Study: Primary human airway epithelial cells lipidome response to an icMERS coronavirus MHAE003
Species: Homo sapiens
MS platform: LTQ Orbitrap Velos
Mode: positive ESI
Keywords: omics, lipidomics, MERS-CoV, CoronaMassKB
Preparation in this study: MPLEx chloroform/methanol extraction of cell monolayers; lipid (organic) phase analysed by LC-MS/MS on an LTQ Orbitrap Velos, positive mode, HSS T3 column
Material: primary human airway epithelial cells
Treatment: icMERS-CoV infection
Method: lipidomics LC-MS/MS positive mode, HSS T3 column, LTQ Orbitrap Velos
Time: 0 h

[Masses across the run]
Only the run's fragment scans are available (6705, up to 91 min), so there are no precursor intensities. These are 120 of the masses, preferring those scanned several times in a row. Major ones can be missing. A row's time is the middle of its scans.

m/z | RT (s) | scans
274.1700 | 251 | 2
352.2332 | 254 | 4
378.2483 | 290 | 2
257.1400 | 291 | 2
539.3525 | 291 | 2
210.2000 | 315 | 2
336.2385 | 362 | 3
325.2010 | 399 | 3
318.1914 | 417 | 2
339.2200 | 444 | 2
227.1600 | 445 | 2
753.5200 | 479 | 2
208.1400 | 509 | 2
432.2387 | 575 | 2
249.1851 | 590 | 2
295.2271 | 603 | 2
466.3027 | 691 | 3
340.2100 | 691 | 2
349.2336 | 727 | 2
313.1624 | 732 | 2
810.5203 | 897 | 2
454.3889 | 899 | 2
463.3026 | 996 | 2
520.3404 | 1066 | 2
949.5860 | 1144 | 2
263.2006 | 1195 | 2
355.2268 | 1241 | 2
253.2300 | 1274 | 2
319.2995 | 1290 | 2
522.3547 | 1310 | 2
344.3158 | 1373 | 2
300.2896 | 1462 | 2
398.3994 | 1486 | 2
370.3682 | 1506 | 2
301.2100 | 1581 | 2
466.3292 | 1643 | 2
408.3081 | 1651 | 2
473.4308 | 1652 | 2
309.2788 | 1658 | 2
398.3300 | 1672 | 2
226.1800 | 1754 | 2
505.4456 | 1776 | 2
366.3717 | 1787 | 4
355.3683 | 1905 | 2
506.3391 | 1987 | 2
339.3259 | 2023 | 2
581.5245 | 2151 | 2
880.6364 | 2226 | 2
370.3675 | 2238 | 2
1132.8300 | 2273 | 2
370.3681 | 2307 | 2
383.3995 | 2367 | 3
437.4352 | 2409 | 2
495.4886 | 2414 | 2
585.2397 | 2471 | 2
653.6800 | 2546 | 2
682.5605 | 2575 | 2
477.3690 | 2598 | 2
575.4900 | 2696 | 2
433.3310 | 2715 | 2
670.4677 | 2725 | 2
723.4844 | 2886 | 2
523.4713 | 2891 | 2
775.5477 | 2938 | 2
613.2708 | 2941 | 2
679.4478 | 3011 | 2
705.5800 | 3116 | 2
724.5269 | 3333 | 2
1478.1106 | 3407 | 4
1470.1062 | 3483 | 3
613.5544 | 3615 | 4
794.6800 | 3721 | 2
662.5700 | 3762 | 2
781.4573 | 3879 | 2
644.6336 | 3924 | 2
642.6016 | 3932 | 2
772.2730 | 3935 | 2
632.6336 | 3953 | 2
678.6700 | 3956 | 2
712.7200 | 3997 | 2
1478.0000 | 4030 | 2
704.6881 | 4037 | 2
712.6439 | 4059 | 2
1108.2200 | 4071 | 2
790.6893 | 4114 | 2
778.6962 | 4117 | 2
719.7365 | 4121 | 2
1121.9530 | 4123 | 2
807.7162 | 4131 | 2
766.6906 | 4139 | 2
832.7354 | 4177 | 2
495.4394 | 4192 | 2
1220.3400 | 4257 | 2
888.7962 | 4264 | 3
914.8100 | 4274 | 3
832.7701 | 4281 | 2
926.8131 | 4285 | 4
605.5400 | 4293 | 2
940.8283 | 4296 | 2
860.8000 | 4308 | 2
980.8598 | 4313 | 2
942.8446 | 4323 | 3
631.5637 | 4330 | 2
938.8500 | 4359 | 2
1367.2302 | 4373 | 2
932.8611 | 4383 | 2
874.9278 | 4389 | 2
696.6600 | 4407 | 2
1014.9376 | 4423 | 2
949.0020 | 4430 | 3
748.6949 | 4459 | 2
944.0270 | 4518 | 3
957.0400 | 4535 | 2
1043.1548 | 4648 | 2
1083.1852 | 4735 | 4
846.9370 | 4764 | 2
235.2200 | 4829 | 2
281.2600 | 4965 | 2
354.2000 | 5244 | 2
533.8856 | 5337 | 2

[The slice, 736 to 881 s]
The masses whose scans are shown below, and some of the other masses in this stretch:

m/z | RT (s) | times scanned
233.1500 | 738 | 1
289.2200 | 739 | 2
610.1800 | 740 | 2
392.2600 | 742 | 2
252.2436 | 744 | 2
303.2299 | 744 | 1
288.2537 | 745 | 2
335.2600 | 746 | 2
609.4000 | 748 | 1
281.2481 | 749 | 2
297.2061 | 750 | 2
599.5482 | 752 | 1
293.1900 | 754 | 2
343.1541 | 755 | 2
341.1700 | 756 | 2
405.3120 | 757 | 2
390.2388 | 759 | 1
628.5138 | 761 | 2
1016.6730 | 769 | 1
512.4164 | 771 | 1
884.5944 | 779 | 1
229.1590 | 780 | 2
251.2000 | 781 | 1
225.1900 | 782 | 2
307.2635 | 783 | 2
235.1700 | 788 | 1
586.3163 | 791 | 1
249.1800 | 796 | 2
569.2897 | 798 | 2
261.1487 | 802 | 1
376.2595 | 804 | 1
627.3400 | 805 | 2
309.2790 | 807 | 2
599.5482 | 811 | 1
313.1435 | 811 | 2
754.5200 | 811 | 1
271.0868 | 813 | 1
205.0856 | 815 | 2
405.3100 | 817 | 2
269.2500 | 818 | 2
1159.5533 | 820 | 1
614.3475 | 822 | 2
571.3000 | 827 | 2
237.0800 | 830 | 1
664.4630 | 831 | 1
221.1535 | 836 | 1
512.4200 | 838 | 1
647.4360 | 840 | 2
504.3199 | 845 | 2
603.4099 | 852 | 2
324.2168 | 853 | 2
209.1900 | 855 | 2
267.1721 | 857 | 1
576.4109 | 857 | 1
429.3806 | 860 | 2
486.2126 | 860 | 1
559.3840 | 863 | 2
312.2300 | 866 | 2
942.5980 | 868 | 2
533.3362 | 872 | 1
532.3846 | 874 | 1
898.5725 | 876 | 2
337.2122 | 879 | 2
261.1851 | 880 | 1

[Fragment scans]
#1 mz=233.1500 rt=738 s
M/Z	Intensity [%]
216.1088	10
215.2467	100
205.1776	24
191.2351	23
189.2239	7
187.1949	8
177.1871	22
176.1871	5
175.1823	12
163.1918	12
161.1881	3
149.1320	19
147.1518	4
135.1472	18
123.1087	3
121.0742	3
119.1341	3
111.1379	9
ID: The ion is C13H22NaO2+. Another ion of the same compound would help confirm this. Some main peaks are unassigned, so the spectrum may be mixed.

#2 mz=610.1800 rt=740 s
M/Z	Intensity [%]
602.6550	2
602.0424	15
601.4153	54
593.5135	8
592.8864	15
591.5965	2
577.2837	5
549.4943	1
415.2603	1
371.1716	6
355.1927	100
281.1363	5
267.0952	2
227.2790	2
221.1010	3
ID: Reads as siloxane background ion. A better scan would help confirm this. Confidence 0.90.

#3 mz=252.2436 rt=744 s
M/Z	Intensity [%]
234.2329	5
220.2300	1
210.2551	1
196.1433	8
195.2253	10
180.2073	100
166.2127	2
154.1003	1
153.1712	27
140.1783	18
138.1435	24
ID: The ion is C15H30N3+. A better scan would help confirm this. Some main peaks are unassigned, so the spectrum may be mixed.

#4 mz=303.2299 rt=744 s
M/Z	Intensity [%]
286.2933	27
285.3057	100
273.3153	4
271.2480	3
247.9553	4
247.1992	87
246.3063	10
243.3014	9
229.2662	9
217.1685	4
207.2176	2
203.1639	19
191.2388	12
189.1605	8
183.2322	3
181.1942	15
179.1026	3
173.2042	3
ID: Tentative composition C18H32NaO2+. Another ion of the same compound would help confirm this. Some main peaks are unassigned, so the spectrum may be mixed.

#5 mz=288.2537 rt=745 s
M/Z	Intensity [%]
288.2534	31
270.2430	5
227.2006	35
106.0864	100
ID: Likely Lauryl diethanolamide, CCCCCCCCCCCC(=O)N(CCO)CCO or a close isomer (C16H33NO3, [M+H]+). Confidence 0.87.
Assigned peaks: 288.2534 C16H34NO3+ precursor | 270.2430 C16H32NO2+ | 227.2006 C14H27O2+ | 106.0864 C4H12NO2+

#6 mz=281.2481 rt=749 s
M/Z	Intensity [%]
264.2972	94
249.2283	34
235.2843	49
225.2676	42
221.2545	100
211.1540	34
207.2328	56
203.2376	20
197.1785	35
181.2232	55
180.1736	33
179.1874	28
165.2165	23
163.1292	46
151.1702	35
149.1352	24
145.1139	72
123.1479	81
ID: Tentative composition C18H33O2+. A better scan would help confirm this. Some main peaks are unassigned, so the spectrum may be mixed.

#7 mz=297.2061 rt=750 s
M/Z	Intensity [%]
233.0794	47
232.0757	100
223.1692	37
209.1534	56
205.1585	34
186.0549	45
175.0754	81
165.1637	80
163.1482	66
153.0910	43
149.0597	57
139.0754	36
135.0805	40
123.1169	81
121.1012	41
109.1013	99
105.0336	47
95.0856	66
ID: Tentative composition C17H29O4+. Confidence 0.59.
Assigned peaks: 223.1692 C14H23O2+ | 209.1534 C13H21O2+ | 205.1585 C14H21O+ | 165.1637 C12H21+ | 163.1482 C12H19+ | 153.0910 C9H13O2+ | 149.0597 C9H9O2+ | 139.0754 C8H11O2+ | 135.0805 C9H11O+ | 123.1169 C9H15+ | 121.1012 C9H13+ | 109.1013 C8H13+ | 105.0336 C7H5O+ | 95.0856 C7H11+

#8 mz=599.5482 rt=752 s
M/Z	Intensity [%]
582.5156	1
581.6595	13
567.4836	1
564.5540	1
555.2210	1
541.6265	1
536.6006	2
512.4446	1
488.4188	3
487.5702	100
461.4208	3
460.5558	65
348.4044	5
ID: Tentative composition C35H67N8+. A better scan would help confirm this. Some main peaks are unassigned, so the spectrum may be mixed.

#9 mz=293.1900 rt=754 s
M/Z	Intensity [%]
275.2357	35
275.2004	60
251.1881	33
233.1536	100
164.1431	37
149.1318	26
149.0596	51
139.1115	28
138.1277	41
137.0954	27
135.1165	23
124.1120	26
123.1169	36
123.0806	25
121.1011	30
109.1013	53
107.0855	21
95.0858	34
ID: Fragments with one fitting formula: 135.1165 C10H15+, 123.1169 C9H15+, 121.1011 C9H13+, 109.1013 C8H13+, 107.0855 C8H11+, 95.0858 C7H11+.

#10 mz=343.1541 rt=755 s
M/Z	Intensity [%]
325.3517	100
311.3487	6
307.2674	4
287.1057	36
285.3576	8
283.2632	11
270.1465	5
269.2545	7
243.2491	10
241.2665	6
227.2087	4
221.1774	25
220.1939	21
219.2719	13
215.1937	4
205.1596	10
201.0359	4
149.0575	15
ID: Tentative composition C20H23O5+. A better scan would help confirm this. Some main peaks are unassigned, so the spectrum may be mixed.

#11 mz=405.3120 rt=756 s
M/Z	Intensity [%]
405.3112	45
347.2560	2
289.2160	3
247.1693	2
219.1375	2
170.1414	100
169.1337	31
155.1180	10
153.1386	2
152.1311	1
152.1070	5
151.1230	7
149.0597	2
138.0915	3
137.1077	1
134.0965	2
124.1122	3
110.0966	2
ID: Fragments with one fitting formula: 151.1230 C9H15N2+. Candidate ion formulas, none certain: C24H41N2O3+, score 0.25.

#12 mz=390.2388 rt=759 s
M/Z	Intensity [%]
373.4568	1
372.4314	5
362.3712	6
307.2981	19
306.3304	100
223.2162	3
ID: Tentative composition C21H32N3O4+. A better scan would help confirm this. Some main peaks are unassigned, so the spectrum may be mixed.

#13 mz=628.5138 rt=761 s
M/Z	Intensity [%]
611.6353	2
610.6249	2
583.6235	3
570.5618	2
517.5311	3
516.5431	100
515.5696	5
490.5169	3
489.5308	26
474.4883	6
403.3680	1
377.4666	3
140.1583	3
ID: Reads as inorganic or metal-containing ion. A better scan would help confirm this. Confidence 0.67.

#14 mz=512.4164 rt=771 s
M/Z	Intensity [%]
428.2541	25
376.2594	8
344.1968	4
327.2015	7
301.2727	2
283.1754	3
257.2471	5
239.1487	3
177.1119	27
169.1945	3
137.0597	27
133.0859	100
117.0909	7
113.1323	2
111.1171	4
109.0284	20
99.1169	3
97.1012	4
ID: Unknown.

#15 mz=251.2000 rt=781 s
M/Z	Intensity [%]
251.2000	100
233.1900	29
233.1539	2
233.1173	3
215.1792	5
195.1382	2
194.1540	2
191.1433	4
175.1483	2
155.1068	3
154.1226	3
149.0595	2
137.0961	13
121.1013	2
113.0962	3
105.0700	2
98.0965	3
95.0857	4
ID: Ion C16H27O2+, likely [M+H]+ of C16H26O2; structure open. Confidence 0.74.
Assigned peaks: 251.2000 C16H27O2+ precursor | 233.1900 C16H25O+ | 215.1792 C16H23+ | 195.1382 C12H19O2+ | 191.1433 C13H19O+ | 175.1483 C13H19+ | 155.1068 C9H15O2+ | 137.0961 C9H13O+ | 121.1013 C9H13+ | 113.0962 C7H13O+ | 105.0700 C8H9+ | 95.0857 C7H11+

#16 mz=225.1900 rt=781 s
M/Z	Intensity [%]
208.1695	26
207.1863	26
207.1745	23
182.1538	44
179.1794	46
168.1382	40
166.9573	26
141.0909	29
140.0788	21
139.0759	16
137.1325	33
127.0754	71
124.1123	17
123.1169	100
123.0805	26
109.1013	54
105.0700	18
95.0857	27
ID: Unassigned.

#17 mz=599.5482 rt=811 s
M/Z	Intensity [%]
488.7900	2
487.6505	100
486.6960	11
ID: Reads as inorganic or metal-containing ion. A better scan would help confirm this. Confidence 0.75.

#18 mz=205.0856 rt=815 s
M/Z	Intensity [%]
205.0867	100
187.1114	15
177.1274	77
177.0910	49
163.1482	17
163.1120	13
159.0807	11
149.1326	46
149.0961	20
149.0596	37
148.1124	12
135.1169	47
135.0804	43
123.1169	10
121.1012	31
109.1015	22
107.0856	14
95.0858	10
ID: Tentative composition C12H13O3+.

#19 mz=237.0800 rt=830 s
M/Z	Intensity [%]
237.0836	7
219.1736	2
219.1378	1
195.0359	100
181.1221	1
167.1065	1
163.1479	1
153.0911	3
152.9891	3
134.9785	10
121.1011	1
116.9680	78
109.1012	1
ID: Reads as inorganic or metal-containing ion. Confidence 0.93.

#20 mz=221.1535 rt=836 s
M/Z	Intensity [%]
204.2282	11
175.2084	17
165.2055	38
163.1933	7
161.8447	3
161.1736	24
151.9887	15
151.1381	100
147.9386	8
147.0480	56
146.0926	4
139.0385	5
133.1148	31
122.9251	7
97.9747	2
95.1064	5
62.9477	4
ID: The ion is C14H21O2+. A better scan would help confirm this. Some main peaks are unassigned, so the spectrum may be mixed.

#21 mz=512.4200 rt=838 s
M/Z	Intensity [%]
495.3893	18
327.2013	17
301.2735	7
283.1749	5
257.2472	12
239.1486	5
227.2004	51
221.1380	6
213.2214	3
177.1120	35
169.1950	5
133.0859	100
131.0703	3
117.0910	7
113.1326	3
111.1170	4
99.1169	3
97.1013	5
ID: [M+NH4]+ of C26H54O8; a weak lead is Dodecylheptaglycol, CCCCCCCCCCCCOCCOCCOCCOCCOCCOCCOCCO or something close to it. Confidence 0.61. Class: Organooxygen compounds.
Assigned peaks: 495.3893 C26H55O8+ | 327.2013 C14H31O8+ | 283.1749 C12H27O7+ | 257.2472 C16H33O2+ | 239.1486 C10H23O6+ | 227.2004 C14H27O2+ | 221.1380 C10H21O5+ | 177.1120 C8H17O4+ | 169.1950 C12H25+ | 133.0859 C6H13O3+ | 117.0910 C6H13O2+ | 97.1013 C7H13+

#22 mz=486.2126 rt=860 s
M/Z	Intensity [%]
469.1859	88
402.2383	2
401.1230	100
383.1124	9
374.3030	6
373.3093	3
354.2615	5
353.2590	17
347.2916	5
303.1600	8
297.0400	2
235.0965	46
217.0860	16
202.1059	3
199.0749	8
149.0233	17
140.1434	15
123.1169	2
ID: Ion C26H32NO8+, likely [M+NH4]+ of C26H28O8; structure open. Confidence 0.78.
Assigned peaks: 469.1859 C26H29O8+ | 401.1230 C21H21O8+ | 383.1124 C21H19O7+ | 303.1600 C18H23O4+ | 235.0965 C13H15O4+ | 217.0860 C13H13O3+ | 199.0749 C13H11O2+ | 149.0233 C8H5O3+
Structure candidates for C26H28O8 [M+NH4]+, most likely first: CC1(C)COC(=O)c2cccc(c2)C(=O)OCC(C)(C)COC(=O)c2cccc(c2)C(=O)OC1: 17% | CC1(C)COC(=O)c2ccc(cc2)C(=O)OCC(C)(C)COC(=O)c2ccc(cc2)C(=O)OC1: 16% | O=C1OCCCCCOC(=O)c2ccc(cc2)C(=O)OCCCCCOC(=O)c2ccc1cc2: 15% | CC1(C)COC(=O)c2ccccc2C(=O)OCC(C)(C)COC(=O)c2ccccc2C(=O)OC1: 4% | none of these: 48%

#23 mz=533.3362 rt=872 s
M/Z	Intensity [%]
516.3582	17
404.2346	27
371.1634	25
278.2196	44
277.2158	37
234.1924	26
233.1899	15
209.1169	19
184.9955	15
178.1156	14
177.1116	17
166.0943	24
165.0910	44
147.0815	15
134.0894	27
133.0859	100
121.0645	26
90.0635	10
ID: Tentative composition C24H55O8P2+. A better scan would help confirm this. Confidence 0.87.
Assigned peaks: 277.2158 C18H29O2+ | 233.1899 C16H25O+ | 209.1169 C12H17O3+ | 177.1116 C8H17O4+ | 165.0910 C10H13O2+ | 147.0815 C10H11O+ | 133.0859 C6H13O3+ | 121.0645 C8H9O+

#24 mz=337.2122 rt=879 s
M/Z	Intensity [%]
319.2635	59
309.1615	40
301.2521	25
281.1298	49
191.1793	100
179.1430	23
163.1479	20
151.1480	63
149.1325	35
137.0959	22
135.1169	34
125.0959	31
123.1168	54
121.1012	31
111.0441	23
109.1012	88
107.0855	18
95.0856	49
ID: Fragments with one fitting formula: 163.1479 C12H19+, 151.1480 C11H19+, 149.1325 C11H17+, 135.1169 C10H15+, 123.1168 C9H15+, 121.1012 C9H13+, 109.1012 C8H13+, 107.0855 C8H11+, 95.0856 C7H11+. Candidate ion formulas, none certain: C18H29N2O4+, score 0.14.

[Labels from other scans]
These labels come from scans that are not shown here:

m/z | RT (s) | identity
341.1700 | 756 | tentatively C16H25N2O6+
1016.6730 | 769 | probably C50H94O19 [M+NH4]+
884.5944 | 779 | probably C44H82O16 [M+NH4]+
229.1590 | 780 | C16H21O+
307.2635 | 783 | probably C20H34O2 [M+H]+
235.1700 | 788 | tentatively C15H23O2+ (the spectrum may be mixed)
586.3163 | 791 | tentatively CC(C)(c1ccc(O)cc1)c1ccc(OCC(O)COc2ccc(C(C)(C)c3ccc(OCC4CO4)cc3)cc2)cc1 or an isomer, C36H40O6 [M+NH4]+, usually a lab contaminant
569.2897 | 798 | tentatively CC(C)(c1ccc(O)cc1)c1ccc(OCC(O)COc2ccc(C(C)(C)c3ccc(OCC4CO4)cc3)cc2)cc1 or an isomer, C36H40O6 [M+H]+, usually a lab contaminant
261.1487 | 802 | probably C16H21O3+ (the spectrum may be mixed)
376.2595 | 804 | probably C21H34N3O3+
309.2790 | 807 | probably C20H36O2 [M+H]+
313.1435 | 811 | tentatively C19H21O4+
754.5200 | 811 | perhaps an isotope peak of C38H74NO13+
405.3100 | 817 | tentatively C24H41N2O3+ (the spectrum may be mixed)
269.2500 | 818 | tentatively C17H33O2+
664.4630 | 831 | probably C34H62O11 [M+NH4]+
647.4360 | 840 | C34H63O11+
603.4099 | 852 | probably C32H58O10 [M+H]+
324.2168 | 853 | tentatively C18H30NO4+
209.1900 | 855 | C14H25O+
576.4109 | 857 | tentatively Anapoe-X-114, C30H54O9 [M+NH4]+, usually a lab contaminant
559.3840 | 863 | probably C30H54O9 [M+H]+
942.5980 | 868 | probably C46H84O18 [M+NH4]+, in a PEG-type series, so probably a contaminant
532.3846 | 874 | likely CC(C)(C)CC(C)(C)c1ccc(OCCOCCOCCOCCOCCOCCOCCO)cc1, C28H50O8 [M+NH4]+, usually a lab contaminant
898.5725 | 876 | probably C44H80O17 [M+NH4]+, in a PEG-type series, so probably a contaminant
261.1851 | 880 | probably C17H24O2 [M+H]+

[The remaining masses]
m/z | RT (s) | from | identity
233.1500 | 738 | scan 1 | probably C13H22NaO2+ (the spectrum may be mixed)
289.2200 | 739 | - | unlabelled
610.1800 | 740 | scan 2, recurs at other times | probably a siloxane background ion (perhaps background, or a peak's tail)
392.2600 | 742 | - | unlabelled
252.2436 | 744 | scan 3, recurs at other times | probably C15H30N3+ (the spectrum may be mixed) (perhaps background, or a peak's tail)
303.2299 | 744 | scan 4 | tentatively C18H32NaO2+ (the spectrum may be mixed)
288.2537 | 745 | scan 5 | likely Lauryl diethanolamide or an isomer, C16H33NO3 [M+H]+, usually a lab contaminant
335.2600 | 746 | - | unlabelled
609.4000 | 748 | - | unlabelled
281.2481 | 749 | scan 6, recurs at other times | tentatively C18H33O2+ (the spectrum may be mixed) (perhaps background, or a peak's tail)
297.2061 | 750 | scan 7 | tentatively C17H29O4+
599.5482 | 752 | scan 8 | tentatively C35H67N8+ (the spectrum may be mixed)
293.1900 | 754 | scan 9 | unlabelled
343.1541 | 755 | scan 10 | tentatively C20H23O5+ (the spectrum may be mixed)
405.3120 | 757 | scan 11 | unlabelled
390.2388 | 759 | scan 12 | tentatively C21H32N3O4+ (the spectrum may be mixed)
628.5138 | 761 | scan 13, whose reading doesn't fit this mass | unlabelled
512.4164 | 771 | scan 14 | unlabelled
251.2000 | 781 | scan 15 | probably C16H26O2 [M+H]+
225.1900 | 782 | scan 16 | unlabelled
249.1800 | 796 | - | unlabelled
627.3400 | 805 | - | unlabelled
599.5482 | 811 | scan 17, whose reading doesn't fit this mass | unlabelled
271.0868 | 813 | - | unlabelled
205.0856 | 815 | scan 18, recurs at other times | tentatively C12H13O3+ (perhaps background, or a peak's tail)
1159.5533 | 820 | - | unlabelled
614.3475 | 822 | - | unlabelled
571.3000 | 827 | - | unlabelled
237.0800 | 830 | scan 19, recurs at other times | probably an inorganic or metal-containing ion (perhaps background, or a peak's tail)
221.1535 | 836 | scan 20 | probably C14H21O2+ (the spectrum may be mixed)
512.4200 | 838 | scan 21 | tentatively Dodecylheptaglycol or an isomer, C26H54O8 [M+NH4]+, usually a lab contaminant
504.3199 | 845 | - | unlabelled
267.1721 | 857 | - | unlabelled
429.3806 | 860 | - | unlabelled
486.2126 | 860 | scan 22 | probably C26H28O8 [M+NH4]+
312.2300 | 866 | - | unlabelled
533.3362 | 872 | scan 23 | tentatively C24H55O8P2+
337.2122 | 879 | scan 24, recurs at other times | unlabelled (perhaps background, or a peak's tail)